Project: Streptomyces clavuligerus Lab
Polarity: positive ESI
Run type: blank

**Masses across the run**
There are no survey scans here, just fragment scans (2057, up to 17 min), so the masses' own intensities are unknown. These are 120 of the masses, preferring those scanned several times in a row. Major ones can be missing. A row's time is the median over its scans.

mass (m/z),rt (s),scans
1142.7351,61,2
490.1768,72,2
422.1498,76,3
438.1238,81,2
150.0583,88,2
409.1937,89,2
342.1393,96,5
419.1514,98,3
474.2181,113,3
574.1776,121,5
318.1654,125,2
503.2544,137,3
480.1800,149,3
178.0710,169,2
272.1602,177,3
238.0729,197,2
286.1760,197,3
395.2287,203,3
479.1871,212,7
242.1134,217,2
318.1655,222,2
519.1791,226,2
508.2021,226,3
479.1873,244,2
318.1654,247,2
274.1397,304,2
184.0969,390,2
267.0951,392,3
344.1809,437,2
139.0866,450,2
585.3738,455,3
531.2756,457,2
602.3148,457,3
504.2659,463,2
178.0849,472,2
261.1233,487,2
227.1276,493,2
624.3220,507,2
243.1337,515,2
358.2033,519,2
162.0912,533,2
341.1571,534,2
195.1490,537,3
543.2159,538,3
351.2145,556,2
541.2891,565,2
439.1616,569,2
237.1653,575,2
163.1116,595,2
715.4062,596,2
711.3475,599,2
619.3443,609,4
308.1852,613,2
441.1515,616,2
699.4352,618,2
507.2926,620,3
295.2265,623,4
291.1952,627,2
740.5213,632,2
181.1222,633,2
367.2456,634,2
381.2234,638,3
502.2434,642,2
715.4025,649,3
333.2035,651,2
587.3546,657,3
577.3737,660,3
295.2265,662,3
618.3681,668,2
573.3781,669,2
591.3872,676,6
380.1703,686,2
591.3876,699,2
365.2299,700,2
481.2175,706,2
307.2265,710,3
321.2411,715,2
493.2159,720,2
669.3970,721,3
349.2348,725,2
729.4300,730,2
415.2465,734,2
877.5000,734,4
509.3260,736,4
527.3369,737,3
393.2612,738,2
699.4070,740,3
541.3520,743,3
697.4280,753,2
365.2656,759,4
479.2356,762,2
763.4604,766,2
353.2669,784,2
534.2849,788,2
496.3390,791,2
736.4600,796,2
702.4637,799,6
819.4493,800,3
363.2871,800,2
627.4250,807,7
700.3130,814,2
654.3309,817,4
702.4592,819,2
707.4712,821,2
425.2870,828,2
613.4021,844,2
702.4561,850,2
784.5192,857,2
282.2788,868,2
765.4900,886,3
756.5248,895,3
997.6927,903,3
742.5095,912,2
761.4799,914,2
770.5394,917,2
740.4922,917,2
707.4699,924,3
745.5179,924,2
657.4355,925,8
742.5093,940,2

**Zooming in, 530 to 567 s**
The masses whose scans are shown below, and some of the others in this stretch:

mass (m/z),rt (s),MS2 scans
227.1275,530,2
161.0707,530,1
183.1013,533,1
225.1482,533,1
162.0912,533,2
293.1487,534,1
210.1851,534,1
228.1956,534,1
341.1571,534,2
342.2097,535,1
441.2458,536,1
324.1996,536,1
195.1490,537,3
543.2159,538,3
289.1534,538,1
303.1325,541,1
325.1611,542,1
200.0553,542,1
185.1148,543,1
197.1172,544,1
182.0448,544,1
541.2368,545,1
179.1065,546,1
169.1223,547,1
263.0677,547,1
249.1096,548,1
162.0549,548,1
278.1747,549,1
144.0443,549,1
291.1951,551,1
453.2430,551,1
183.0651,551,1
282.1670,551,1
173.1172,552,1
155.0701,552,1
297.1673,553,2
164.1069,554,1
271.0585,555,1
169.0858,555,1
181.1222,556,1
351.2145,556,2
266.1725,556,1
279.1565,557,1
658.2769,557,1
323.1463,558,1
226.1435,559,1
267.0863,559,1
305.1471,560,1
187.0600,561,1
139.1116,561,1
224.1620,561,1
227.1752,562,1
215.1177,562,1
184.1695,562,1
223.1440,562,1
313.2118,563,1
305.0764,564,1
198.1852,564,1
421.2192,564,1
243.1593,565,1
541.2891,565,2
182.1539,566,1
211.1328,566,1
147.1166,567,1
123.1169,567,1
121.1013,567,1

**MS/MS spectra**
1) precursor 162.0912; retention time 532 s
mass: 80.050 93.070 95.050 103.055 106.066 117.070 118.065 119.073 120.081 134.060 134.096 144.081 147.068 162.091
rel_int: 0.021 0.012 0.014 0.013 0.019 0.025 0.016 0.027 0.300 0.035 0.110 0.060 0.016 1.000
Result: Composition C10H12NO+; not identified further. Estimated probability 1.00.
Peak assignments: 162.091: C10H12NO+ precursor; 144.081: C10H10N+ (H2O lost); 134.096: C9H12N+ (CO lost); 134.060: C8H8NO+ (C2H4 lost); 120.081: C8H10N+ (C2H2O lost); 118.065: C8H8N+ (C2H4O lost); 117.070: C9H9+ (CH3NO lost); 106.066: C7H8N+ (C3H4O lost); 103.055: C8H7+ (C2H5NO lost); 95.050: C6H7O+ (C4H5N lost); 93.070: C7H9+ (C3H3NO lost); 80.050: C5H6N+ (C5H6O lost)

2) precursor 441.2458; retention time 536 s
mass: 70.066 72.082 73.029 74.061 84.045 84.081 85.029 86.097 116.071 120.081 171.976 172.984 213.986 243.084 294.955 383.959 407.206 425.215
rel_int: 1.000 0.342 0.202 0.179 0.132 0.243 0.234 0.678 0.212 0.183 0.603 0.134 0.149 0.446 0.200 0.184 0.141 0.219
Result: Fragments with one fitting formula: 120.081 C8H10N+, 116.071 C5H10NO2+, 86.097 C5H12N+, 85.029 C4H5O2+, 84.081 C5H10N+, 84.045 C4H6NO+, 74.061 C3H8NO+, 73.029 C3H5O2+. Commonly read as 120.081 (phenylalanine immonium), 86.097 (leucine or isoleucine immonium), 84.081 (lysine or pipecolate immonium), though other structures fit. No formula scored well. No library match.

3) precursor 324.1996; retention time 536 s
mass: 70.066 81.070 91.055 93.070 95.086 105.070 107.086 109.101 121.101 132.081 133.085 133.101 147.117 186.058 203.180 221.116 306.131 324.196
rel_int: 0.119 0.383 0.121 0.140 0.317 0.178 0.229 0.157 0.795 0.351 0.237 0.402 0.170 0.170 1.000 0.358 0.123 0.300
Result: Tentative formulas, best first: C18H30NO2S+, score 0.66. The first would be C18H29NO2S as [M+H]+. If C18H30NO2S+: fragment formulas: 203.180 C15H23+, 186.058 C8H12NO2S+, 147.117 C11H15+, 133.101 C10H13+, 132.081 C9H10N+, 121.101 C9H13+, 109.101 C8H13+, 107.086 C8H11+, 105.070 C8H9+, 95.086 C7H11+, 93.070 C7H9+, 91.055 C7H7+, 81.070 C6H9+, 70.066 C4H8N+. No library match.

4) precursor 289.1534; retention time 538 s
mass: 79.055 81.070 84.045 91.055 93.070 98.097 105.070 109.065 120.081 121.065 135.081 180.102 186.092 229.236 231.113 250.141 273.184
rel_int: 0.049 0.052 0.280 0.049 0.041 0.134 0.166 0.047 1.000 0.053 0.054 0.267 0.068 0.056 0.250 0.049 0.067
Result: Tentative composition C16H21N2O3+. Estimated probability 0.63.
Peak assignments: 231.113: C13H15N2O2+ (C3H6O lost); 186.092: C12H12NO+; 180.102: C10H14NO2+; 135.081: C9H11O+; 121.065: C8H9O+; 120.081: C8H10N+; 109.065: C7H9O+; 105.070: C8H9+; 98.097: C6H12N+; 93.070: C7H9+; 91.055: C7H7+; 84.045: C4H6NO+; 81.070: C6H9+; 79.055: C6H7+

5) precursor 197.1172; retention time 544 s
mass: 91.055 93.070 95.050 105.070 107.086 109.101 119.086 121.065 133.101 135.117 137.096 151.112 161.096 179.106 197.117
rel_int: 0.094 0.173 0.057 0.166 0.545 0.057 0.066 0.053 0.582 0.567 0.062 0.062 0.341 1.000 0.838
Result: Loliolide, C11H16O3, [M+H]+, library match (level 2). SMILES CC12CC(O)CC(C)(C)C1=CC(=O)O2. Compound class: Benzofurans.
Peak assignments: 197.117: C11H17O3+ precursor; 179.106: C11H15O2+ (H2O lost); 161.096: C11H13O+ (2 H2O lost); 151.112: C10H15O+ (CH2O2 lost); 137.096: C9H13O+ (C2H4O2 lost); 135.117: C10H15+ (CH2O3 lost); 133.101: C10H13+ (CH2O2 + H2O lost); 121.065: C8H9O+ (C3H8O2 lost); 119.086: C9H11+ (C2H6O3 lost); 109.101: C8H13+ (C3H4O3 lost); 107.086: C8H11+ (C3H6O3 lost); 105.070: C8H9+ (C3H8O3 lost); 95.050: C6H7O+; 93.070: C7H9+; 91.055: C7H7+

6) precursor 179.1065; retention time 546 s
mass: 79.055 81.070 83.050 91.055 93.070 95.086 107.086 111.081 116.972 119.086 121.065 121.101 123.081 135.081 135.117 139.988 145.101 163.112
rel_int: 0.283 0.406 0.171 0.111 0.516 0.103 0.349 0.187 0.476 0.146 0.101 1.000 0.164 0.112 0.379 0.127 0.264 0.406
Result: Comes out with scan 5, and together they fit one molecule, C11H16O3, as [M+H]+ there and [M+H-H2O]+ here. That would make the ion C11H15O2+.
Peak assignments: 135.117: C10H15+ (CO2 lost); 135.081: C9H11O+ (C2H4O lost); 123.081: C8H11O+ (C3H4O lost); 121.101: C9H13+ (C2H2O2 lost); 121.065: C8H9O+ (C3H6O lost); 119.086: C9H11+ (C2H4O2 lost); 111.081: C7H11O+ (C4H4O lost); 107.086: C8H11+ (C3H4O2 lost); 95.086: C7H11+ (C4H4O2 lost); 93.070: C7H9+ (C4H6O2 lost); 91.055: C7H7+ (C4H8O2 lost); 83.050: C5H7O+ (C6H8O lost); 81.070: C6H9+ (C5H6O2 lost); 79.055: C6H7+

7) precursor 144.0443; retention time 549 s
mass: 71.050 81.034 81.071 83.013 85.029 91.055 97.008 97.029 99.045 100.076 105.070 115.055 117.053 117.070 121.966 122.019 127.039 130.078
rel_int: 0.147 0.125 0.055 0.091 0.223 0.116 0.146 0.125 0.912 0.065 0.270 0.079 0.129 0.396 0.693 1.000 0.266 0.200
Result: Composition C9H6NO+; not identified further. This ion alone may not settle the call. Much of the strong signal is not assigned to this ion.

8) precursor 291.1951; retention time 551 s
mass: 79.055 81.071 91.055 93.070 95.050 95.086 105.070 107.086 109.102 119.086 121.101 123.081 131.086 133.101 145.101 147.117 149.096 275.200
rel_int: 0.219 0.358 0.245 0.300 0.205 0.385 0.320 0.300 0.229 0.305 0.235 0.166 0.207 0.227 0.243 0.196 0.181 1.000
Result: Composition C18H27O3+; not identified further. Estimated probability 1.00.
Peak assignments: 149.096: C10H13O+; 147.117: C11H15+; 145.101: C11H13+; 133.101: C10H13+; 131.086: C10H11+; 123.081: C8H11O+; 121.101: C9H13+; 119.086: C9H11+; 109.102: C8H13+; 107.086: C8H11+; 105.070: C8H9+; 95.086: C7H11+; 95.050: C6H7O+; 93.070: C7H9+; 91.055: C7H7+; 81.071: C6H9+; 79.055: C6H7+

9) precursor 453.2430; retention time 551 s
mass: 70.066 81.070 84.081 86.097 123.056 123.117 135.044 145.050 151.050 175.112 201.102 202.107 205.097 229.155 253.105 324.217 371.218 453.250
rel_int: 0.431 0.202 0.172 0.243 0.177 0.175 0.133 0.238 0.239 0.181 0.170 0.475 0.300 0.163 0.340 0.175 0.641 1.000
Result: Fragments with one fitting formula: 123.117 C9H15+, 123.056 C6H7N2O+, 86.097 C5H12N+, 84.081 C5H10N+, 81.070 C6H9+. Commonly read as 86.097 (leucine or isoleucine immonium), 84.081 (lysine or pipecolate immonium), though other structures fit. No formula scored well. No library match.

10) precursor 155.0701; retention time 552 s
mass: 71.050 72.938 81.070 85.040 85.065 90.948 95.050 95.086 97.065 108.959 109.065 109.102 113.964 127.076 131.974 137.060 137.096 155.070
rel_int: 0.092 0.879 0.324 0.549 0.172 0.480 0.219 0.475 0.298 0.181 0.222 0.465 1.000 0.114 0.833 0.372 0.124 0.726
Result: Composition C8H11O3+; not identified further. Much of the strong signal is not assigned to this ion.

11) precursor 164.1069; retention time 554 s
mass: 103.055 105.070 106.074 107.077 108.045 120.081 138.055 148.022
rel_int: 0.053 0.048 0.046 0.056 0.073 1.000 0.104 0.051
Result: C10H14NO+; most likely C10H13NO as [M+H]+. No structure assigned. Estimated probability 0.78.
Peak assignments: 120.081: C8H10N+ (C2H4O lost); 108.045: C6H6NO+ (C4H8 lost); 105.070: C8H9+ (C2H5NO lost); 103.055: C8H7+ (C2H7NO lost)

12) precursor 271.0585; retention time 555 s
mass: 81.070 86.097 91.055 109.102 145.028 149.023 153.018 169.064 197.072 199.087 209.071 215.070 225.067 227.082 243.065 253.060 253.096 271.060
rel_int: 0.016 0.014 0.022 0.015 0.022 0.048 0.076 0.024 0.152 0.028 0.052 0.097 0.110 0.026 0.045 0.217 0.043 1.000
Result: Precursor loses CO to 243.065. Fragments with one fitting formula: 91.055 C7H7+, 86.097 C5H12N+, 81.070 C6H9+. No formula scored well. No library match.

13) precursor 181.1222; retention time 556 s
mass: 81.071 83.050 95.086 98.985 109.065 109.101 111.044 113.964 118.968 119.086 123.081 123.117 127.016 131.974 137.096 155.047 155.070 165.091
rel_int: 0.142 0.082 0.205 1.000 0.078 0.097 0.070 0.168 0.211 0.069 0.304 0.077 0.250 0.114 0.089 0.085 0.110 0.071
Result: Tentative composition C11H17O2+. Much of the strong signal is not assigned to this ion.

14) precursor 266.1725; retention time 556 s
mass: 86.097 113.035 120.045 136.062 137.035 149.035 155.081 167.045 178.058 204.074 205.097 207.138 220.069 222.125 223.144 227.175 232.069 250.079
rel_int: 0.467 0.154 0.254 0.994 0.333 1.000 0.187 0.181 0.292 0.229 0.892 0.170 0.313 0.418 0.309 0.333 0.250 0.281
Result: Fragments with one fitting formula: 136.062 C5H6N5+, 86.097 C5H12N+. Commonly read as 136.062 (protonated adenine), 86.097 (leucine or isoleucine immonium), though other structures fit. No formula scored well. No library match.

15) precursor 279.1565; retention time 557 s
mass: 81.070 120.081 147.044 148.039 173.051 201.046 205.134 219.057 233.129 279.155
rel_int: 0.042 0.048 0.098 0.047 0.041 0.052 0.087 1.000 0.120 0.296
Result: Tentative composition C14H24NaO4+. This scan alone may not settle the call.

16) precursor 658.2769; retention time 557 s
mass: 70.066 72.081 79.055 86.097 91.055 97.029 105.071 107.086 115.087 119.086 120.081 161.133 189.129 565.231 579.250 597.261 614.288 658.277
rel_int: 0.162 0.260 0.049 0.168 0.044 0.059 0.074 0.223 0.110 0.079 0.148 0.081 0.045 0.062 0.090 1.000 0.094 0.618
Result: Fragments with one fitting formula: 161.133 C12H17+, 120.081 C8H10N+, 115.087 C5H11N2O+, 107.086 C8H11+, 105.071 C8H9+, 97.029 C5H5O2+, 86.097 C5H12N+, 72.081 C4H10N+, 70.066 C4H8N+. Commonly read as 86.097 (leucine or isoleucine immonium), 70.066 (proline immonium), though other structures fit. No formula scored well. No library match.

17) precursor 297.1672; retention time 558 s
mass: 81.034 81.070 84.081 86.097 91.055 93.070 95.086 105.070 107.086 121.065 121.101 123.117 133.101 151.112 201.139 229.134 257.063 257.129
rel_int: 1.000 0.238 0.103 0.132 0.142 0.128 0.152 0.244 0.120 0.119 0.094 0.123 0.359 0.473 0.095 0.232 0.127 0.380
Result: Fragments with one fitting formula: 133.101 C10H13+, 123.117 C9H15+, 121.101 C9H13+, 107.086 C8H11+, 105.070 C8H9+, 95.086 C7H11+, 93.070 C7H9+, 91.055 C7H7+, 86.097 C5H12N+, 84.081 C5H10N+, 81.070 C6H9+, 81.034 C5H5O+. No formula scored well. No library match.

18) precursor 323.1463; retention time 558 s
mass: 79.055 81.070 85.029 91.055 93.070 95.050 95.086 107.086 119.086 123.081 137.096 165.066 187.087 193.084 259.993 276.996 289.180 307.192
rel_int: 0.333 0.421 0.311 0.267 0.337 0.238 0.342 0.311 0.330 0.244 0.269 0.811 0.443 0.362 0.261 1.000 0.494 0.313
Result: Fragments with one fitting formula: 137.096 C9H13O+, 123.081 C8H11O+, 119.086 C9H11+, 107.086 C8H11+, 95.086 C7H11+, 95.050 C6H7O+, 93.070 C7H9+, 91.055 C7H7+, 85.029 C4H5O2+, 81.070 C6H9+, 79.055 C6H7+. Commonly read as 91.055 (benzyl or tropylium), though other structures fit. No formula scored well. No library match.

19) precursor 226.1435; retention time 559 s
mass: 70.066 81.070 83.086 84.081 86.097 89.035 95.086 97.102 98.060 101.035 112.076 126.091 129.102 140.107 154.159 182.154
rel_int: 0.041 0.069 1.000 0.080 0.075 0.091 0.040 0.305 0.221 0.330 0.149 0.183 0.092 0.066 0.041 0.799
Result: C12H20NO3+; most likely C12H19NO3 as [M+H]+. No structure assigned. Estimated probability 0.83.
Peak assignments: 182.154: C11H20NO+ (CO2 lost); 154.159: C10H20N+ (C2O3 lost); 140.107: C8H14NO+ (C4H6O2 lost); 126.091: C7H12NO+; 112.076: C6H10NO+; 98.060: C5H8NO+; 97.102: C7H13+; 95.086: C7H11+; 86.097: C5H12N+; 84.081: C5H10N+; 83.086: C6H11+; 81.070: C6H9+; 70.066: C4H8N+

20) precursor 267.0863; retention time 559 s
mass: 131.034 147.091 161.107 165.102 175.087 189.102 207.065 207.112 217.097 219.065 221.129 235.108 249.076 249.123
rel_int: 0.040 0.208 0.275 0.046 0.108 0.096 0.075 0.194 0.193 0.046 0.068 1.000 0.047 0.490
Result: Composition C13H15O6+; not identified further. This scan alone may not settle the call. Much of the strong signal is not assigned to this ion.

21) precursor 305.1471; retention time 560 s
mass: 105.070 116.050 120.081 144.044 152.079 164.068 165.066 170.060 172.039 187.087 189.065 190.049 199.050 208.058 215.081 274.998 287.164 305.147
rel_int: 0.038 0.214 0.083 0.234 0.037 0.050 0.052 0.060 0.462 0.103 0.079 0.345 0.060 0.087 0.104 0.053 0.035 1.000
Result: Fragments with one fitting formula: 120.081 C8H10N+, 105.070 C8H9+. Commonly read as 120.081 (phenylalanine immonium), though other structures fit. No formula scored well. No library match.

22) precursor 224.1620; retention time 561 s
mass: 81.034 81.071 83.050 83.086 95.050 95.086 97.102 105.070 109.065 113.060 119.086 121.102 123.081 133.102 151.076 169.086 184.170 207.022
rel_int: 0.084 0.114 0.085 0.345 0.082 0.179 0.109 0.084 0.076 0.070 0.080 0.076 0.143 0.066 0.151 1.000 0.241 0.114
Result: Composition C11H23NNaO2+; not identified further. This ion alone may not settle the call. Much of the strong signal is not assigned to this ion.

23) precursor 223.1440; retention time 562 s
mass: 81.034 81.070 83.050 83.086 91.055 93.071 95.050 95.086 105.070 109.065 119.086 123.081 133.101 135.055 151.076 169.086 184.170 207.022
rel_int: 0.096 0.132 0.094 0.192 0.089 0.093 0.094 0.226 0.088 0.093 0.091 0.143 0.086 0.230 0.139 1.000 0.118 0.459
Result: Fragments with one fitting formula: 133.101 C10H13+, 123.081 C8H11O+, 119.086 C9H11+, 109.065 C7H9O+, 105.070 C8H9+, 95.086 C7H11+, 95.050 C6H7O+, 93.071 C7H9+, 91.055 C7H7+, 83.086 C6H11+, 83.050 C5H7O+, 81.070 C6H9+, 81.034 C5H5O+. No formula scored well. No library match.

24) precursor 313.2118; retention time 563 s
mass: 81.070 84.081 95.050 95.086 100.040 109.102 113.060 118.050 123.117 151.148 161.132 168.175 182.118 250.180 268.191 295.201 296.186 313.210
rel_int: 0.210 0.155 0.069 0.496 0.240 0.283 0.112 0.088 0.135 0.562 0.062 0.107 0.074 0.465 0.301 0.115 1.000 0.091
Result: Composition C16H29N2O4+; not identified further. Estimated probability 0.99.
Peak assignments: 313.210: C16H29N2O4+ precursor; 296.186: C16H26NO4+ (NH3 lost); 295.201: C16H27N2O3+ (H2O lost); 268.191: C15H26NO3+ (CH3NO lost); 250.180: C15H24NO2+ (CH5NO2 lost); 182.118: C10H16NO2+; 168.175: C11H22N+; 161.132: C12H17+; 151.148: C11H19+; 123.117: C9H15+; 118.050: C4H8NO3+; 113.060: C6H9O2+; 109.102: C8H13+; 100.040: C4H6NO2+; 95.086: C7H11+; 95.050: C6H7O+; 84.081: C5H10N+; 81.070: C6H9+

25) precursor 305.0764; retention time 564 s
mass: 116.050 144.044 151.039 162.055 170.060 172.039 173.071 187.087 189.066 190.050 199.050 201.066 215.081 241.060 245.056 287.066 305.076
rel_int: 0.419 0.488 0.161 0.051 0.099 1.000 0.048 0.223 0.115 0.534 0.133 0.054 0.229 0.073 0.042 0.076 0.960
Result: Tentatively 2-(2-oxo-1,2-dihydroquinoline-4-carboxamido)succinic acid, O=C(O)CC(NC(=O)c1cc(O)nc2ccccc12)C(=O)O or a related isomer (C14H12N2O6, [M+H]+). Estimated probability 0.51. Likely class: Carboxylic acids and derivatives.
Possible structures for C14H12N2O6 [M+H]+ (probability): 2-(2-oxo-1,2-dihydroquinoline-4-carboxamido)succinic acid, O=C(O)CC(NC(=O)c1cc(O)nc2ccccc12)C(=O)O (0.25); other (0.75)
Peak assignments: 305.076: C14H13N2O6+ precursor; 287.066: C14H11N2O5+ (H2O lost); 245.056: C12H9N2O4+ (C2H4O2 lost); 215.081: C12H11N2O2+ (C2H2O4 lost); 201.066: C11H9N2O2+; 199.050: C11H7N2O2+; 190.050: C10H8NO3+; 189.066: C10H9N2O2+; 187.087: C11H11N2O+; 173.071: C10H9N2O+; 172.039: C10H6NO2+; 170.060: C11H8NO+; 162.055: C9H8NO2+; 151.039: C8H7O3+; 144.044: C9H6NO+; 116.050: C8H6N+

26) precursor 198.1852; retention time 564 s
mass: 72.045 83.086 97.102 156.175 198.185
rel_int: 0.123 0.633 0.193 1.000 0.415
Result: C12H24NO+; most likely C12H23NO as [M+H]+. No structure assigned. Estimated probability 0.87.
Peak assignments: 198.185: C12H24NO+ precursor; 156.175: C10H22N+ (C2H2O lost); 97.102: C7H13+; 83.086: C6H11+; 72.045: C3H6NO+

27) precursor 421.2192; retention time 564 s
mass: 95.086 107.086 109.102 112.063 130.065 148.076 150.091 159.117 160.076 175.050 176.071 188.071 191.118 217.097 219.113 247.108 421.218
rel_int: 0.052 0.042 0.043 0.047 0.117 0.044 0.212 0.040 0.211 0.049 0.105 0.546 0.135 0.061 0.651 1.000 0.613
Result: Fragments with one fitting formula: 150.091 C9H12NO+, 130.065 C9H8N+, 95.086 C7H11+. No formula scored well. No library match.

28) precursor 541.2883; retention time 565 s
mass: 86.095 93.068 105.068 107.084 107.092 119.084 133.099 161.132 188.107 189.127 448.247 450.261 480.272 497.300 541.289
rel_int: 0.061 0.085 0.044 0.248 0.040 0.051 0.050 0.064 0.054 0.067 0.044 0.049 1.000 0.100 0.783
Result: Tentatively COC1CCC=C(C)C(=O)Nc2ccc(O)c(c2)CC(C)CC(OC)C(O)C(C)C=C(C)C1OC(N)=O or a related isomer (C28H42N2O7, [M+Na]+). Estimated probability 0.51.
Peak assignments: 541.289: C28H42N2NaO7+ precursor; 497.300: C27H42N2NaO5+ (CO2 lost); 480.272: C27H39NNaO5+ (CH3NO2 lost); 450.261: C26H37NNaO4+ (C2H5NO3 lost); 189.127: C13H17O+; 188.107: C12H14NO+; 161.132: C12H17+

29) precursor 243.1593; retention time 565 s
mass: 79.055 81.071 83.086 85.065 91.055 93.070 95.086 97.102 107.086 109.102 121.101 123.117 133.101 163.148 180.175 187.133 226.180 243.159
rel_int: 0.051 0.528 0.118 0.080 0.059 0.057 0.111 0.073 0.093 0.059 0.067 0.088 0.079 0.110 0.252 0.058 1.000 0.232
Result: Tentative composition C13H23O4+. This scan alone may not settle the call. Much of the strong signal is not assigned to this ion.

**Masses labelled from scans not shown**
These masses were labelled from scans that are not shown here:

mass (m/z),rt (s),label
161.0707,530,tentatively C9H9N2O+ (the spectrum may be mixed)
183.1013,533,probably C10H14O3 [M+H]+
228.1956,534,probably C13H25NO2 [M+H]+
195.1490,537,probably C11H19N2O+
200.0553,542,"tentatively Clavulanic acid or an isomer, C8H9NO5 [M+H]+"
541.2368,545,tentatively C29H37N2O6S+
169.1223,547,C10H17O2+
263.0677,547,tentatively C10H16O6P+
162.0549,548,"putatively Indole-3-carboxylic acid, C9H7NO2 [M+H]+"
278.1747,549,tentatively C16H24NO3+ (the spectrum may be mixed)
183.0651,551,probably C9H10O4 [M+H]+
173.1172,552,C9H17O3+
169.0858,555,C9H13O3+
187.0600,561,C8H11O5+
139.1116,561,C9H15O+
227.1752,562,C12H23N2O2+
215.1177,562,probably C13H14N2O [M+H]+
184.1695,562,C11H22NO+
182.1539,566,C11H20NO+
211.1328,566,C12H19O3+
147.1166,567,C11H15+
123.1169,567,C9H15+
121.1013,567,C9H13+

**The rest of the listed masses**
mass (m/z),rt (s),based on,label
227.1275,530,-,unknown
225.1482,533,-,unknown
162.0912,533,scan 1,C10H12NO+
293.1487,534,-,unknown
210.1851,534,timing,probably [M+H-H2O]+ of the molecule that gives 228.1956 (C13H25NO2)
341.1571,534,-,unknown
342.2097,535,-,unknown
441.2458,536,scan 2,unknown
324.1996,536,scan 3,unknown
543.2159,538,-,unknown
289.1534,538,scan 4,tentatively C16H21N2O3+
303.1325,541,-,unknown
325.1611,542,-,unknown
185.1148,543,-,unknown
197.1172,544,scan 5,"putatively Loliolide, C11H16O3 [M+H]+"
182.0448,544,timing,probably [M+H-H2O]+ of the molecule that gives 200.0553 (tentatively Clavulanic acid or an isomer)
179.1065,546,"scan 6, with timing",probably [M+H-H2O]+ of the molecule that gives 197.1172 (putatively Loliolide)
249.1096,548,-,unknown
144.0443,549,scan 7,probably C9H6NO+ (the spectrum may be mixed)
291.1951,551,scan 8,C18H27O3+
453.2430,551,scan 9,unknown
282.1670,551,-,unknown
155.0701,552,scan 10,probably C8H11O3+ (the spectrum may be mixed)
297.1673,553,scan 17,unknown
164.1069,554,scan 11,probably C10H13NO [M+H]+
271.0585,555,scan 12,unknown
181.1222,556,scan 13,tentatively C11H17O2+ (the spectrum may be mixed)
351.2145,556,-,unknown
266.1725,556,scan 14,unknown
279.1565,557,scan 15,tentatively C14H24NaO4+
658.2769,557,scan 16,unknown
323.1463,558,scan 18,unknown
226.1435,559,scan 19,probably C12H19NO3 [M+H]+
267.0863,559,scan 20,probably C13H15O6+ (the spectrum may be mixed)
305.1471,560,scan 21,unknown
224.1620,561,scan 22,probably C11H23NNaO2+ (the spectrum may be mixed)
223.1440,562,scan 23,unknown
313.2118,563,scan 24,C16H29N2O4+
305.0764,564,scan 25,"tentatively 2-(2-oxo-1,2-dihydroquinoline-4-carboxamido)succinic acid or an isomer, C14H12N2O6 [M+H]+"
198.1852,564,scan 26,probably C12H23NO [M+H]+
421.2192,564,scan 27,unknown
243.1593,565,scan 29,tentatively C13H23O4+ (the spectrum may be mixed)
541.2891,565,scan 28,"tentatively COC1CCC=C(C)C(=O)Nc2ccc(O)c(c2)CC(C)CC(OC)C(O)C(C)C=C(C)C1OC(N)=O or an isomer, C28H42N2O7 [M+Na]+"

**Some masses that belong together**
- At 534 s, 2 masses probably come from one molecule, C13H25NO2: 228.1956 [M+H]+ and 210.1851 [M+H-H2O]+.
- At 542 s, 2 masses probably come from one molecule, tentatively Clavulanic acid or an isomer (C8H9NO5): 200.0553 [M+H]+ and 182.0448 [M+H-H2O]+.
- At 544 s, 2 masses probably come from one molecule, putatively Loliolide (C11H16O3): 197.1172 [M+H]+ and 179.1065 [M+H-H2O]+.